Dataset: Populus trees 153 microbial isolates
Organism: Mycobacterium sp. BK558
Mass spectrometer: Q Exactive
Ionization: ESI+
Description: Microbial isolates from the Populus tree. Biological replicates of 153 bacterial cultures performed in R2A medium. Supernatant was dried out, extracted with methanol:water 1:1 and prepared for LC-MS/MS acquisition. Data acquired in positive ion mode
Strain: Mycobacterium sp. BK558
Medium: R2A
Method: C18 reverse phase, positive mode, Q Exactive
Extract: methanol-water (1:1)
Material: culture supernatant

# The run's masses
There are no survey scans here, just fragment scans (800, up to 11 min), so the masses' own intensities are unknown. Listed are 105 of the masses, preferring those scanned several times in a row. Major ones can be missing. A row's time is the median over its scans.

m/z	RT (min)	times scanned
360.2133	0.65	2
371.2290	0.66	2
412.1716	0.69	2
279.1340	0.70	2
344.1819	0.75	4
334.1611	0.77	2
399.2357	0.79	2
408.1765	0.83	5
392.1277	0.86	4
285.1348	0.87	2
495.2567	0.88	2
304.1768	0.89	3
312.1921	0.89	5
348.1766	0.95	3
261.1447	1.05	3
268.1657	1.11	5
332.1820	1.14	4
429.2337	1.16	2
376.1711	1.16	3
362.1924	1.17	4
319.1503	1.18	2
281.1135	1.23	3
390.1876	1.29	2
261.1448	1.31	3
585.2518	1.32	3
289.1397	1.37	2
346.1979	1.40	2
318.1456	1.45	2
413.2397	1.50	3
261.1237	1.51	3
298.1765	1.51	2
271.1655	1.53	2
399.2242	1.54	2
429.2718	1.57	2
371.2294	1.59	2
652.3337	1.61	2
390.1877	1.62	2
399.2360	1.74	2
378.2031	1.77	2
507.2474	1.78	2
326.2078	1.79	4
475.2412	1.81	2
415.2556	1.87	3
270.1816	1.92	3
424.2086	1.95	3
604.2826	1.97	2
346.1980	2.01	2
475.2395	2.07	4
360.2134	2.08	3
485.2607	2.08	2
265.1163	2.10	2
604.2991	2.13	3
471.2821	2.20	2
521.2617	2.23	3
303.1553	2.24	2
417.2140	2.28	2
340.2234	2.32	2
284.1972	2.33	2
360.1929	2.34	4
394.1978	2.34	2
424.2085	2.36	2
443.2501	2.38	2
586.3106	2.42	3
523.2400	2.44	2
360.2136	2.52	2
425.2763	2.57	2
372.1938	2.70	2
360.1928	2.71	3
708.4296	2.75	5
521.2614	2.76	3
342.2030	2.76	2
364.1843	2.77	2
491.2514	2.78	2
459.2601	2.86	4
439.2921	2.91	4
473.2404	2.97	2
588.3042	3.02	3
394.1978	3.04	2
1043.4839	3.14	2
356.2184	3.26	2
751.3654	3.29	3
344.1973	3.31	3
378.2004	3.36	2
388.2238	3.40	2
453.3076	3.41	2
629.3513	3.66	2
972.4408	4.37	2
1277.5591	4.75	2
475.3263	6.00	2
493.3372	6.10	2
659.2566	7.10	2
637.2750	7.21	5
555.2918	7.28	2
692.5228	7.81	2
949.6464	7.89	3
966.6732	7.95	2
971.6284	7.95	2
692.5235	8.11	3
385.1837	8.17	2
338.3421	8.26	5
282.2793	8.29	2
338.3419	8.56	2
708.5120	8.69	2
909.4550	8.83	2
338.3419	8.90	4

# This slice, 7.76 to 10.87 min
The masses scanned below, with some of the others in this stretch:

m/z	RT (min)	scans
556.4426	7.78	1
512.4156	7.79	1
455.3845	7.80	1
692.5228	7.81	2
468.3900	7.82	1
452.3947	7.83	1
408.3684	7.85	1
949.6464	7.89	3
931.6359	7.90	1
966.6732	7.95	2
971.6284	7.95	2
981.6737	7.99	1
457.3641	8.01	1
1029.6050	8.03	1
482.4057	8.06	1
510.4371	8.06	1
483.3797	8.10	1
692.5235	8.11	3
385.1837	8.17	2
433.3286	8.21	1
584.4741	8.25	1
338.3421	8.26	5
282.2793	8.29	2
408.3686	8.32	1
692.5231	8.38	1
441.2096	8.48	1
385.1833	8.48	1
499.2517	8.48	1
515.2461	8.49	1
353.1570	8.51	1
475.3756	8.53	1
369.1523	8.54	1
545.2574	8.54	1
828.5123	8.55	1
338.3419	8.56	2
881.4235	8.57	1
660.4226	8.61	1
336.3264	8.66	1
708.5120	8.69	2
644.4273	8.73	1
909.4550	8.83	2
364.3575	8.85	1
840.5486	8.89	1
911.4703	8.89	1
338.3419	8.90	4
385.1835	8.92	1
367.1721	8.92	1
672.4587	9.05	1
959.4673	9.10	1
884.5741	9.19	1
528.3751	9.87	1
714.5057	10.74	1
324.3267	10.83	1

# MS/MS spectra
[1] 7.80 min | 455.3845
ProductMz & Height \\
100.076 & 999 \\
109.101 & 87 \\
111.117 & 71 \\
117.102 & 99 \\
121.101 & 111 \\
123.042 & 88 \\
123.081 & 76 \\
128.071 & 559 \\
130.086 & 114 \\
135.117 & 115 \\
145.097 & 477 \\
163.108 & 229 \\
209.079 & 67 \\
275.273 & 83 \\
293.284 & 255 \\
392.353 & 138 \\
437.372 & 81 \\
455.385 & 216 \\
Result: C26H51N2O4+; most likely C26H50N2O4 as [M+H]+. No structure assigned. Estimated probability 0.92.
Peaks:
- 455.385: C26H51N2O4+ (precursor)
- 392.353: C25H46NO2+
- 293.284: C20H37O+
- 275.273: C20H35+
- 163.108: C6H15N2O3+
- 145.097: C6H13N2O2+
- 135.117: C10H15+
- 130.086: C6H12NO2+
- 128.071: C6H10NO2+
- 123.081: C8H11O+
- 121.101: C9H13+
- 117.102: C5H13N2O+
- 111.117: C8H15+
- 109.101: C8H13+
- 100.076: C5H10NO+

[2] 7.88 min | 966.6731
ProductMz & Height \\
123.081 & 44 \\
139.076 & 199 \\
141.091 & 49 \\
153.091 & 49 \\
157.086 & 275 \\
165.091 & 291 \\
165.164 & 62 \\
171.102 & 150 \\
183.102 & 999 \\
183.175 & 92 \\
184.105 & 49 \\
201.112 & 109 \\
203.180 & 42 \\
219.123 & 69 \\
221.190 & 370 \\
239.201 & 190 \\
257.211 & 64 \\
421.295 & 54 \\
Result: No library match. No confident formula. By mass alone: 171.102 C9H15O3+, 165.164 C12H21+, 157.086 C8H13O3+.

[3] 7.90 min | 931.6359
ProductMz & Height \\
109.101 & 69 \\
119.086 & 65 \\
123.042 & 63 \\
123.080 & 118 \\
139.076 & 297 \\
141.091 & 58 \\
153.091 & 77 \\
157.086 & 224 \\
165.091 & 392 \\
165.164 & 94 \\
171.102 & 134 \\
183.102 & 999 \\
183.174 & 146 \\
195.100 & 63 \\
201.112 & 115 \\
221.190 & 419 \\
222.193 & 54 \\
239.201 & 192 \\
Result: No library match. No confident formula. By mass alone: 171.102 C9H15O3+, 165.164 C12H21+, 157.086 C8H13O3+, 141.091 C8H13O2+, 123.080 C8H11O+, 119.086 C9H11+, 109.101 C8H13+.

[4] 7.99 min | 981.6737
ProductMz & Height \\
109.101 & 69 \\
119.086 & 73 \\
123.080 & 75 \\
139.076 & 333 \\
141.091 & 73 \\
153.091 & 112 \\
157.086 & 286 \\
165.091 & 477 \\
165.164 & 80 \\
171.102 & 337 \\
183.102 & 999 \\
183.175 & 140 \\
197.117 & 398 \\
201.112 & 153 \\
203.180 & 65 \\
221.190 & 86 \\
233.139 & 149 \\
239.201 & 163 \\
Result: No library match. No confident formula. By mass alone: 171.102 C9H15O3+, 165.164 C12H21+, 165.091 C10H13O2+, 157.086 C8H13O3+, 153.091 C9H13O2+, 141.091 C8H13O2+, 123.080 C8H11O+, 119.086 C9H11+, 109.101 C8H13+.

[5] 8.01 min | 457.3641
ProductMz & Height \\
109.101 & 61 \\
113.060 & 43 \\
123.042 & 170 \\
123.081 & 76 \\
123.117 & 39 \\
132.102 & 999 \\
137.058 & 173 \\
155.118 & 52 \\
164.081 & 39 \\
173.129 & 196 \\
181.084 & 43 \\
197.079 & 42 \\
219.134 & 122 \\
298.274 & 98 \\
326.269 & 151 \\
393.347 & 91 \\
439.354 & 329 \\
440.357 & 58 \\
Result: C25H49N2O5+; most likely C25H48N2O5 as [M+H]+. No structure assigned. Estimated probability 0.78. Class: Carboxylic acids and derivatives.
Peaks:
- 439.354: C25H47N2O4+
- 393.347: C24H45N2O2+
- 326.269: C19H36NO3+
- 298.274: C18H36NO2+
- 219.134: C9H19N2O4+
- 173.129: C8H17N2O2+
- 155.118: C8H15N2O+
- 132.102: C6H14NO2+
- 123.081: C8H11O+
- 113.060: C6H9O2+
- 109.101: C8H13+

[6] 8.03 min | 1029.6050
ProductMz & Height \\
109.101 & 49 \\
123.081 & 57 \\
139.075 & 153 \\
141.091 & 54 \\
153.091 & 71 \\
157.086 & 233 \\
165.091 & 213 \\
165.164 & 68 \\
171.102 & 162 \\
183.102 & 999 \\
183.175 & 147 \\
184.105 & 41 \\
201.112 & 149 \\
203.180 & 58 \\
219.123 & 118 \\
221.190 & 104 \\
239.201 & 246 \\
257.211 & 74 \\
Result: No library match. No confident formula. By mass alone: 171.102 C9H15O3+, 165.164 C12H21+, 157.086 C8H13O3+, 141.091 C8H13O2+, 123.081 C8H11O+.

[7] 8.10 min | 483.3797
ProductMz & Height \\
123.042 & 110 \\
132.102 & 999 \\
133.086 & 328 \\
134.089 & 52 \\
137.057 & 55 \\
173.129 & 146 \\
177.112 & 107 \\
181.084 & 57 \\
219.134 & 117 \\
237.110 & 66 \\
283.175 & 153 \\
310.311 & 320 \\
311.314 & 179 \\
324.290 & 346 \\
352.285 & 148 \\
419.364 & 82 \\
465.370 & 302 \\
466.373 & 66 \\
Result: Ion formula C27H51N2O5+; adduct and structure open. Estimated probability 0.94. Class: Carboxylic acids and derivatives.
Peaks:
- 465.370: C27H49N2O4+
- 419.364: C26H47N2O2+
- 352.285: C21H38NO3+
- 324.290: C20H38NO2+
- 310.311: C20H40NO+
- 219.134: C9H19N2O4+
- 173.129: C8H17N2O2+
- 132.102: C6H14NO2+

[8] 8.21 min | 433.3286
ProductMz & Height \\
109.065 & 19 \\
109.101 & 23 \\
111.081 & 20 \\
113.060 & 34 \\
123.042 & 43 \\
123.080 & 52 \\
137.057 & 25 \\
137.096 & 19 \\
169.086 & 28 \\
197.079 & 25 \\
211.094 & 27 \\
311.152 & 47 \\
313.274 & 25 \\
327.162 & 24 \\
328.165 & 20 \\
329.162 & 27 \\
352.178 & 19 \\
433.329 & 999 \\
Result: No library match. No confident formula. By mass alone: 137.096 C9H13O+, 123.080 C8H11O+, 113.060 C6H9O2+, 111.081 C7H11O+, 109.101 C8H13+, 109.065 C7H9O+.

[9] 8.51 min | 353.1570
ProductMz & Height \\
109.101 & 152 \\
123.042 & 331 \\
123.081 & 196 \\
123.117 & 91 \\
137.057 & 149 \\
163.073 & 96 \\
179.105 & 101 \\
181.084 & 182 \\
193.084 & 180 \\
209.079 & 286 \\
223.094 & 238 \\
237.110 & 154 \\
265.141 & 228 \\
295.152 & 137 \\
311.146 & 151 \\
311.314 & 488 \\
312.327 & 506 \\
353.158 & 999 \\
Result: C16H26NaO7+; most likely C16H26O7 as [M+Na]+. No structure assigned. Estimated probability 0.84.
Peaks:
- 353.158: C16H26NaO7+ (precursor)
- 311.146: C14H24NaO6+
- 295.152: C14H24NaO5+
- 265.141: C13H22NaO4+
- 237.110: C11H18NaO4+
- 223.094: C10H16NaO4+
- 209.079: C9H14NaO4+
- 193.084: C9H14NaO3+
- 181.084: C8H14NaO3+
- 179.105: C9H16NaO2+
- 163.073: C8H12NaO2+
- 137.057: C6H10NaO2+
- 123.117: C9H15+
- 123.081: C8H11O+
- 123.042: C5H8NaO2+
- 109.101: C8H13+

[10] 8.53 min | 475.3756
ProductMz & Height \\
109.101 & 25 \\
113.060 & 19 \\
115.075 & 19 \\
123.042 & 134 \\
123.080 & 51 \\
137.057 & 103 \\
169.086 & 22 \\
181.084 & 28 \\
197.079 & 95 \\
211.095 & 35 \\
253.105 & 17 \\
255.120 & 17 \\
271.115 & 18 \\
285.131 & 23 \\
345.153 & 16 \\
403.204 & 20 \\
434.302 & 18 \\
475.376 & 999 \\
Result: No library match. No confident formula. By mass alone: 123.080 C8H11O+, 115.075 C6H11O2+, 113.060 C6H9O2+, 109.101 C8H13+.

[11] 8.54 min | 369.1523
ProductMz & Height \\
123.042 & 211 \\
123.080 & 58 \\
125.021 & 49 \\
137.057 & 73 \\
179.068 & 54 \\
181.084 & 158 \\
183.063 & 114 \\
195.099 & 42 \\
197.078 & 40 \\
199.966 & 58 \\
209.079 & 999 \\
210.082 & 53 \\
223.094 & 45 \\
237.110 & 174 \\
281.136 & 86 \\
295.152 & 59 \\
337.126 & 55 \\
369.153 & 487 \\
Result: C16H26NaO8+; most likely C16H26O8 as [M+Na]+. No structure assigned. Estimated probability 0.94.
Peaks:
- 369.153: C16H26NaO8+ (precursor)
- 337.126: C15H22NaO7+
- 295.152: C14H24NaO5+
- 281.136: C13H22NaO5+
- 237.110: C11H18NaO4+
- 223.094: C10H16NaO4+
- 209.079: C9H14NaO4+
- 197.078: C8H14NaO4+
- 195.099: C9H16NaO3+
- 183.063: C7H12NaO4+
- 181.084: C8H14NaO3+
- 179.068: C8H12NaO3+
- 137.057: C6H10NaO2+
- 125.021: C4H6NaO3+
- 123.080: C8H11O+
- 123.042: C5H8NaO2+

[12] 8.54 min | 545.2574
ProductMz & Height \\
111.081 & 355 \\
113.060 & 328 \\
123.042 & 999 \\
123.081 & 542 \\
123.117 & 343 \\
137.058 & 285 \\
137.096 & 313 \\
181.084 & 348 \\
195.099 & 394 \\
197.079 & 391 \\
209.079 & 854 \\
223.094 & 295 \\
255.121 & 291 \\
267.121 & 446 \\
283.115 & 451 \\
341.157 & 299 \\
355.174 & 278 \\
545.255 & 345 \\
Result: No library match. Formula candidates: C24H42NaO12+ 0.39. By mass alone: 137.096 C9H13O+, 123.117 C9H15+, 123.081 C8H11O+, 113.060 C6H9O2+, 111.081 C7H11O+.

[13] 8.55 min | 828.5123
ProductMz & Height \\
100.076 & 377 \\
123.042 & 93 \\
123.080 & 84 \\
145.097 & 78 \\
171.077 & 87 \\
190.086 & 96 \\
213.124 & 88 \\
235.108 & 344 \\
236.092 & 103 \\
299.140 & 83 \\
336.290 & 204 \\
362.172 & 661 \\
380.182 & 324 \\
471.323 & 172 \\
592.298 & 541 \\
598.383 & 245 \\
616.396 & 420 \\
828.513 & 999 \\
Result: C44H70N5O10+; most likely C44H69N5O10 as [M+H]+. No structure assigned. Estimated probability 0.95.
Possible structures for C44H69N5O10 [M+H]+ (probability):
- 0.12 CCCCCCCCC=CCCCCCC(=O)N(O)CCCCC(NC(=O)C1(C)COC(c2ccccc2OC)=N1)C(=O)OC(C)CC(=O)NC1CCCCN(O)C1=O (in silico)
- 0.07 CCCCCCCCCCCCCC=CC(=O)N(O)CCCCC(NC(=O)C1N=C(c2ccccc2OC)OC1C)C(=O)OC(C)CC(=O)NC1CCCCN(O)C1=O (in silico)
- 0.81 none of these
Peaks:
- 828.513: C44H70N5O10+ (precursor)
- 616.396: C34H54N3O7+
- 592.298: C28H42N5O9+
- 471.323: C28H43N2O4+
- 380.182: C18H26N3O6+
- 362.172: C18H24N3O5+
- 336.290: C21H38NO2+
- 299.140: C17H19N2O3+
- 236.092: C12H14NO4+
- 235.108: C12H15N2O3+
- 213.124: C10H17N2O3+
- 190.086: C11H12NO2+
- 171.077: C7H11N2O3+
- 145.097: C6H13N2O2+
- 123.080: C8H11O+
- 100.076: C5H10NO+

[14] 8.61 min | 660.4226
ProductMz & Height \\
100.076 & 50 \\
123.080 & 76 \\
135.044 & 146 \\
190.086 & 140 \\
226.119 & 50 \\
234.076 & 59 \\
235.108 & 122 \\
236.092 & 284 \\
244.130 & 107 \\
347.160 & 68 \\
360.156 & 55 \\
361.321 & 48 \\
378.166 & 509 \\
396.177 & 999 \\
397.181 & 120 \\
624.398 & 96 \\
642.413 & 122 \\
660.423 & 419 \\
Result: Best ion formula, uncertain: C36H58N3O8+. Estimated probability 0.57.
Peaks:
- 660.423: C36H58N3O8+ (precursor)
- 642.413: C36H56N3O7+
- 396.177: C18H26N3O7+
- 378.166: C18H24N3O6+
- 361.321: C23H41N2O+
- 360.156: C18H22N3O5+
- 347.160: C18H23N2O5+
- 244.130: C10H18N3O4+
- 236.092: C12H14NO4+
- 235.108: C12H15N2O3+
- 234.076: C12H12NO4+
- 226.119: C10H16N3O3+
- 190.086: C11H12NO2+
- 135.044: C8H7O2+
- 123.080: C8H11O+
- 100.076: C5H10NO+

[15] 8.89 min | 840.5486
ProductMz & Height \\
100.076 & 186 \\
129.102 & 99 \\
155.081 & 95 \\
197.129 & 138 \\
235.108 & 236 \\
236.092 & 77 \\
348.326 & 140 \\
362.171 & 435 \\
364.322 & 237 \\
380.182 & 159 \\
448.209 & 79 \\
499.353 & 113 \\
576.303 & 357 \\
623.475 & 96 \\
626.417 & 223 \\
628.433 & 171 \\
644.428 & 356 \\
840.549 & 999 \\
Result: Best ion formula, uncertain: C46H74N5O9+. Estimated probability 0.54.
Peaks:
- 840.549: C46H74N5O9+ (precursor)
- 644.428: C36H58N3O7+
- 628.433: C36H58N3O6+
- 626.417: C36H56N3O6+
- 623.475: C34H63N4O6+
- 576.303: C28H42N5O8+
- 499.353: C30H47N2O4+
- 448.209: C22H30N3O7+
- 380.182: C18H26N3O6+
- 364.322: C23H42NO2+
- 362.171: C18H24N3O5+
- 348.326: C23H42NO+
- 235.108: C12H15N2O3+
- 197.129: C10H17N2O2+
- 155.081: C7H11N2O2+
- 100.076: C5H10NO+

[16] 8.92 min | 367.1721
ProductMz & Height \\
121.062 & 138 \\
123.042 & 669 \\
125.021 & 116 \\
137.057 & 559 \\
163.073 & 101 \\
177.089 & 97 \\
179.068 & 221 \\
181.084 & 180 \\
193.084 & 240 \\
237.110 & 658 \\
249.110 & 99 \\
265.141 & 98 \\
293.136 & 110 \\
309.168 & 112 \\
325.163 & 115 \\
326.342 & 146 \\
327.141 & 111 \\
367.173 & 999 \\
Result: C17H28NaO7+; most likely C17H28O7 as [M+Na]+. No structure assigned. Estimated probability 0.82.
Peaks:
- 367.173: C17H28NaO7+ (precursor)
- 327.141: C14H24NaO7+
- 325.163: C15H26NaO6+
- 309.168: C15H26NaO5+
- 293.136: C14H22NaO5+
- 265.141: C13H22NaO4+
- 249.110: C12H18NaO4+
- 237.110: C11H18NaO4+
- 193.084: C9H14NaO3+
- 181.084: C8H14NaO3+
- 179.068: C8H12NaO3+
- 177.089: C9H14NaO2+
- 163.073: C8H12NaO2+
- 137.057: C6H10NaO2+
- 125.021: C4H6NaO3+
- 123.042: C5H8NaO2+
- 121.062: C6H10NaO+

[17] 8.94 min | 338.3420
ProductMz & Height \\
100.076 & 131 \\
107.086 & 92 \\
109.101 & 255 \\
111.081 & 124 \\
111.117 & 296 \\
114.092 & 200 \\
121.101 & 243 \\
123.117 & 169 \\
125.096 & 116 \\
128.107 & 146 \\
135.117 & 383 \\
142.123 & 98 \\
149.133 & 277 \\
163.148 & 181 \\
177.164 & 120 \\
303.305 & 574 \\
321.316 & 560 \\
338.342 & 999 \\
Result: Lipid FA 22:1 amide (C22H43NO, [M+H]+), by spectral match. Compound class: fatty acid amide.
Peaks:
- 338.342: C22H44NO+ (precursor)
- 321.316: C22H41O+
- 303.305: C22H39+
- 177.164: C13H21+
- 163.148: C12H19+
- 149.133: C11H17+
- 142.123: C8H16NO+
- 135.117: C10H15+
- 128.107: C7H14NO+
- 123.117: C9H15+
- 121.101: C9H13+
- 114.092: C6H12NO+
- 111.117: C8H15+
- 109.101: C8H13+

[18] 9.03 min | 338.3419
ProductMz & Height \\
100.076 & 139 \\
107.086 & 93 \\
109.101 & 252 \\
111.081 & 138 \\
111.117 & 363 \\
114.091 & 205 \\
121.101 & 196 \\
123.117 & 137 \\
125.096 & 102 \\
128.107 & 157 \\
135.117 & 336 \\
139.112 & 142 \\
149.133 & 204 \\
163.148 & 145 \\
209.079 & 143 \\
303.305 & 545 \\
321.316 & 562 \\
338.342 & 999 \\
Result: Level 3: C22H43NO | [M+H]+ | FA 22:1 amide or isomer. Class: fatty acid amide.
Peaks:
- 338.342: C22H44NO+ (precursor)
- 321.316: C22H41O+
- 303.305: C22H39+
- 163.148: C12H19+
- 149.133: C11H17+
- 139.112: C9H15O+
- 135.117: C10H15+
- 128.107: C7H14NO+
- 123.117: C9H15+
- 121.101: C9H13+
- 114.091: C6H12NO+
- 111.117: C8H15+
- 109.101: C8H13+

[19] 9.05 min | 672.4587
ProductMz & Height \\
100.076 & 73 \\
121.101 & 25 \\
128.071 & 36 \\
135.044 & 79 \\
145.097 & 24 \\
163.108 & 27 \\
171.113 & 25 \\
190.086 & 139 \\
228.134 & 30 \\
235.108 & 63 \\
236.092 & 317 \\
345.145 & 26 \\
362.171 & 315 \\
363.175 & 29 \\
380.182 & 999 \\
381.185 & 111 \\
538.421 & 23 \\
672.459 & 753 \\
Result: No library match. Formula candidates: C38H62N3O7+ 0.82. If right, neutral C38H61N3O7, [M+H]+. If C38H62N3O7+: fragments: 380.182 C18H26N3O6+, 362.171 C18H24N3O5+, 236.092 C12H14NO4+, 235.108 C12H15N2O3+, 190.086 C11H12NO2+, 135.044 C8H7O2+, 100.076 C5H10NO+.

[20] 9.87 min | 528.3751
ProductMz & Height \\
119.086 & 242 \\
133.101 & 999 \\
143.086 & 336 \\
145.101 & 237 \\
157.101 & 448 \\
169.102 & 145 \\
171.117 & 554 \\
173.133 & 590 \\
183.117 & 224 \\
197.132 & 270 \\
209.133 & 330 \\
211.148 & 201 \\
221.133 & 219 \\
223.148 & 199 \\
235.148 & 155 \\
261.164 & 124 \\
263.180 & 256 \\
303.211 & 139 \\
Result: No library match. Formula candidates: C25H54NO10+ 0.45. By mass alone: 173.133 C13H17+, 171.117 C13H15+, 169.102 C13H13+, 157.101 C12H13+, 145.101 C11H13+, 143.086 C11H11+, 133.101 C10H13+, 119.086 C9H11+.

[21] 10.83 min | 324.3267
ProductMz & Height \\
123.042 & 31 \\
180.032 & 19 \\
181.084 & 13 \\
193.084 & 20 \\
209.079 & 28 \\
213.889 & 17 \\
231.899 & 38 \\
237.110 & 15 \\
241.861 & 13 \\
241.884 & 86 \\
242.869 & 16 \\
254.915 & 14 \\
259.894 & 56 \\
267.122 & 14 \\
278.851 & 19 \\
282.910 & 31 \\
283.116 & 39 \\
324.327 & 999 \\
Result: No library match. No confident formula.

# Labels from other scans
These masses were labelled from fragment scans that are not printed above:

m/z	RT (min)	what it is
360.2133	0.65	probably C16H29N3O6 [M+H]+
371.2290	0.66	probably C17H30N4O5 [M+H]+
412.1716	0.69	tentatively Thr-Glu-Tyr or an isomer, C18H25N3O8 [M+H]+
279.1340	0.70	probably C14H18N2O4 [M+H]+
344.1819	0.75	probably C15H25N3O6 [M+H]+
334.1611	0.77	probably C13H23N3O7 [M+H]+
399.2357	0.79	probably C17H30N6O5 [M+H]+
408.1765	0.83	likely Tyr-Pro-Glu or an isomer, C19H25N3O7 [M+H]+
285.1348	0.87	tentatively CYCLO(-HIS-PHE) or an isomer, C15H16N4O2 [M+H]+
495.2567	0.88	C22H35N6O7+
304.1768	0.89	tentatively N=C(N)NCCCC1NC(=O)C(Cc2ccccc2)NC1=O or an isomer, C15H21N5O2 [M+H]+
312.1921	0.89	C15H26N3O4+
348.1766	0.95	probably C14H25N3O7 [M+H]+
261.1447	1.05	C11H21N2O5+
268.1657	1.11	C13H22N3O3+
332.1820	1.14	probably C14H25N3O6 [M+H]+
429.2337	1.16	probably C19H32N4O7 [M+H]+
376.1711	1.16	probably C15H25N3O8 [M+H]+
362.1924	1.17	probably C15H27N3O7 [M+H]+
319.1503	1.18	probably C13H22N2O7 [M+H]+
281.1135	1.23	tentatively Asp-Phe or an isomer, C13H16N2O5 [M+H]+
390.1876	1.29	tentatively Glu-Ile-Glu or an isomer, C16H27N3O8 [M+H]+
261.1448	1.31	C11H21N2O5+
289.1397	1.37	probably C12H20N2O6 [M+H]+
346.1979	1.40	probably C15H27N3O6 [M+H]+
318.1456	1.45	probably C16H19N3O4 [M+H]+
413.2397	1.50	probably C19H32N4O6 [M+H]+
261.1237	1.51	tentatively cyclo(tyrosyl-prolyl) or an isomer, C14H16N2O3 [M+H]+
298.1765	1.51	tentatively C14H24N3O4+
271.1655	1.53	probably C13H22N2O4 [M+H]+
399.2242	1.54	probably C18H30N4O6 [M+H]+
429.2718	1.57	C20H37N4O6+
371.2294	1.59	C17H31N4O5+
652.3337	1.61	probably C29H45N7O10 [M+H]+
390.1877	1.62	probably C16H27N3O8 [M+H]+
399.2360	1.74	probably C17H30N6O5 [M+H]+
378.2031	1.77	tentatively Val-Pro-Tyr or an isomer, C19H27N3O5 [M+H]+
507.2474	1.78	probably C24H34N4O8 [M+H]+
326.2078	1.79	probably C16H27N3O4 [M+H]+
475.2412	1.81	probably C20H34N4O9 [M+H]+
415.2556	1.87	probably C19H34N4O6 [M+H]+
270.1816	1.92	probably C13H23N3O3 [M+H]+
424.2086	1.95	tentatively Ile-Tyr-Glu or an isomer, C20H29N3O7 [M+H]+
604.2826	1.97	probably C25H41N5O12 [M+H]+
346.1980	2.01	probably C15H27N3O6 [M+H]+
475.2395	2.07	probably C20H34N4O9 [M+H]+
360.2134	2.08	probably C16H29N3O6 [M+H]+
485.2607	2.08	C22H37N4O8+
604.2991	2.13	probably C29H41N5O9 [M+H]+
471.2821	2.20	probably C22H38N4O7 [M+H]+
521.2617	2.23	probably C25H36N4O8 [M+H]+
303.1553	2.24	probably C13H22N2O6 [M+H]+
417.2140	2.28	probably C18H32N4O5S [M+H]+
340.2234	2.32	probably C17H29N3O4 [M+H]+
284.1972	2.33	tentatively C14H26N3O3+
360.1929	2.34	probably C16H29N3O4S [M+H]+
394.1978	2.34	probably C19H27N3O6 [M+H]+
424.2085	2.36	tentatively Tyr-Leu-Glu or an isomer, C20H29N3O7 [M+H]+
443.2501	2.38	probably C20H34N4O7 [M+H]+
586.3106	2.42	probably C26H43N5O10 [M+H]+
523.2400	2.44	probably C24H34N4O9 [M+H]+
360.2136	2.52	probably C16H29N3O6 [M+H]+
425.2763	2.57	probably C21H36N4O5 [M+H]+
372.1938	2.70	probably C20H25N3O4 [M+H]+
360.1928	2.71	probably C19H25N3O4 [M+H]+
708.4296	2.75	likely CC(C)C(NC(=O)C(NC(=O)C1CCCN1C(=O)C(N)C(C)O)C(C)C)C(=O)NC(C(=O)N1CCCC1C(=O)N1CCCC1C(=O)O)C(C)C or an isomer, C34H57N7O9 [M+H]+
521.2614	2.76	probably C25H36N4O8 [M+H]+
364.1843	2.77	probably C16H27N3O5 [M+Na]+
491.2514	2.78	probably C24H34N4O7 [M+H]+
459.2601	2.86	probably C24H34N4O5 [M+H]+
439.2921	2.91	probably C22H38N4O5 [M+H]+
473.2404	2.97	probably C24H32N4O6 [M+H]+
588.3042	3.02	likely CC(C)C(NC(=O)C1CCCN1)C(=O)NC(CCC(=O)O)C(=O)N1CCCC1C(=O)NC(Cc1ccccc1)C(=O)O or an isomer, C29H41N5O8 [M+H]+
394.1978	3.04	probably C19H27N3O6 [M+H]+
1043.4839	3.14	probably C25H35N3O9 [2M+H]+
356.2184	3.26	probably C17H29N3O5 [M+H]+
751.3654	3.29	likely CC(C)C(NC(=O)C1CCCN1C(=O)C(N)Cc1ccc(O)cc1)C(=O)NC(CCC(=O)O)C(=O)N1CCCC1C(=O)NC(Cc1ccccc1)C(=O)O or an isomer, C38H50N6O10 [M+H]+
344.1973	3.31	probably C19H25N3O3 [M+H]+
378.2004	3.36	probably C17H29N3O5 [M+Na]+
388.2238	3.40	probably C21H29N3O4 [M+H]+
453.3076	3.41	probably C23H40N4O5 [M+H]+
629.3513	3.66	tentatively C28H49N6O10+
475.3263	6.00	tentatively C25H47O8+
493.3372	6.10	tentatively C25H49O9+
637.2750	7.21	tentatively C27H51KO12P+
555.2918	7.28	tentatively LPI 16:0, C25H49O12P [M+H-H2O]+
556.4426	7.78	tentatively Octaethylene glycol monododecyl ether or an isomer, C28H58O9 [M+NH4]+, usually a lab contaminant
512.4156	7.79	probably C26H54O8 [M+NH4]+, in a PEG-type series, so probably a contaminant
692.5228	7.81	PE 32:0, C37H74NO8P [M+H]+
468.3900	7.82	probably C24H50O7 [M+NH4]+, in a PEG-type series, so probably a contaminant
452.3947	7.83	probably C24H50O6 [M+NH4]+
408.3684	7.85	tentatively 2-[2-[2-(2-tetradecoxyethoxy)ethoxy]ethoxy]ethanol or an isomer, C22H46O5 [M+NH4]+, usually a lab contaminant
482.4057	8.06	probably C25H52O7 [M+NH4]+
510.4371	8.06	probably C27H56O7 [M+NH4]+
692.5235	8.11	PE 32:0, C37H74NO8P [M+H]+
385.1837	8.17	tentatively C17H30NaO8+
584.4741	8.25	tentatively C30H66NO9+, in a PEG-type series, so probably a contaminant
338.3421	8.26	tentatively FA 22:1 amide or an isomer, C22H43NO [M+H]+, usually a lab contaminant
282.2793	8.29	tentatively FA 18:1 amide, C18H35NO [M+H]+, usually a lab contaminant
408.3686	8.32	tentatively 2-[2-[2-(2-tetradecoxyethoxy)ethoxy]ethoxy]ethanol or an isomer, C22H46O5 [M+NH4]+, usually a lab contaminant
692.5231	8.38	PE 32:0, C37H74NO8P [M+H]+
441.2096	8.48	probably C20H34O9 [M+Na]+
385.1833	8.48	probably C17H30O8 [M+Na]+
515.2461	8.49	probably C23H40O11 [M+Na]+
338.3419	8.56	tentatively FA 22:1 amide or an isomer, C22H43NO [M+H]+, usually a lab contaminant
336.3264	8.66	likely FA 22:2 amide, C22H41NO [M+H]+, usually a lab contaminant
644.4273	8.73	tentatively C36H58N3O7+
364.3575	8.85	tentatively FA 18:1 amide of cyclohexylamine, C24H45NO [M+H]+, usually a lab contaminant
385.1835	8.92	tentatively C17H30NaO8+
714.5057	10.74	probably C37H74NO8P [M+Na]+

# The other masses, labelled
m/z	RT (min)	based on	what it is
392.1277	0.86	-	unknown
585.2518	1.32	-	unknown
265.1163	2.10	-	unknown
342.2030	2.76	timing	probably [M+H]+ of the molecule that gives 364.1843 (C16H27N3O5)
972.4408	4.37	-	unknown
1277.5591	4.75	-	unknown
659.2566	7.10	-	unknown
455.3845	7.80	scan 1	probably C26H50N2O4 [M+H]+
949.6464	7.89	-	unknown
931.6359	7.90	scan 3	unknown
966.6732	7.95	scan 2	unknown
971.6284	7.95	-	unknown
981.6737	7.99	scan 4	unknown
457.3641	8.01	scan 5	probably C25H48N2O5 [M+H]+
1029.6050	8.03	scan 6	unknown
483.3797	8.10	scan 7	C27H51N2O5+
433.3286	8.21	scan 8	unknown
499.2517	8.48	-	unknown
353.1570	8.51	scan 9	probably C16H26O7 [M+Na]+
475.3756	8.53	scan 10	unknown
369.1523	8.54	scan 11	probably C16H26O8 [M+Na]+
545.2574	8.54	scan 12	unknown
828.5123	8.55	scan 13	probably C44H69N5O10 [M+H]+
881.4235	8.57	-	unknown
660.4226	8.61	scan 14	tentatively C36H58N3O8+
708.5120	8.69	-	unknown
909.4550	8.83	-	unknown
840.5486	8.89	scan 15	tentatively C46H74N5O9+
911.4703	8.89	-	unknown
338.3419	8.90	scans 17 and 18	putatively FA 22:1 amide, C22H43NO [M+H]+, usually a lab contaminant
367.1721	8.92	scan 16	probably C17H28O7 [M+Na]+
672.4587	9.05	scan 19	unknown
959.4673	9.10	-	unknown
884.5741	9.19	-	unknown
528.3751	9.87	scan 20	unknown
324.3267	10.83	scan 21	unknown

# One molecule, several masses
- At 2.77 min, 2 masses probably come from one molecule, C16H27N3O5: 364.1843 [M+Na]+ and 342.2030 [M+H]+.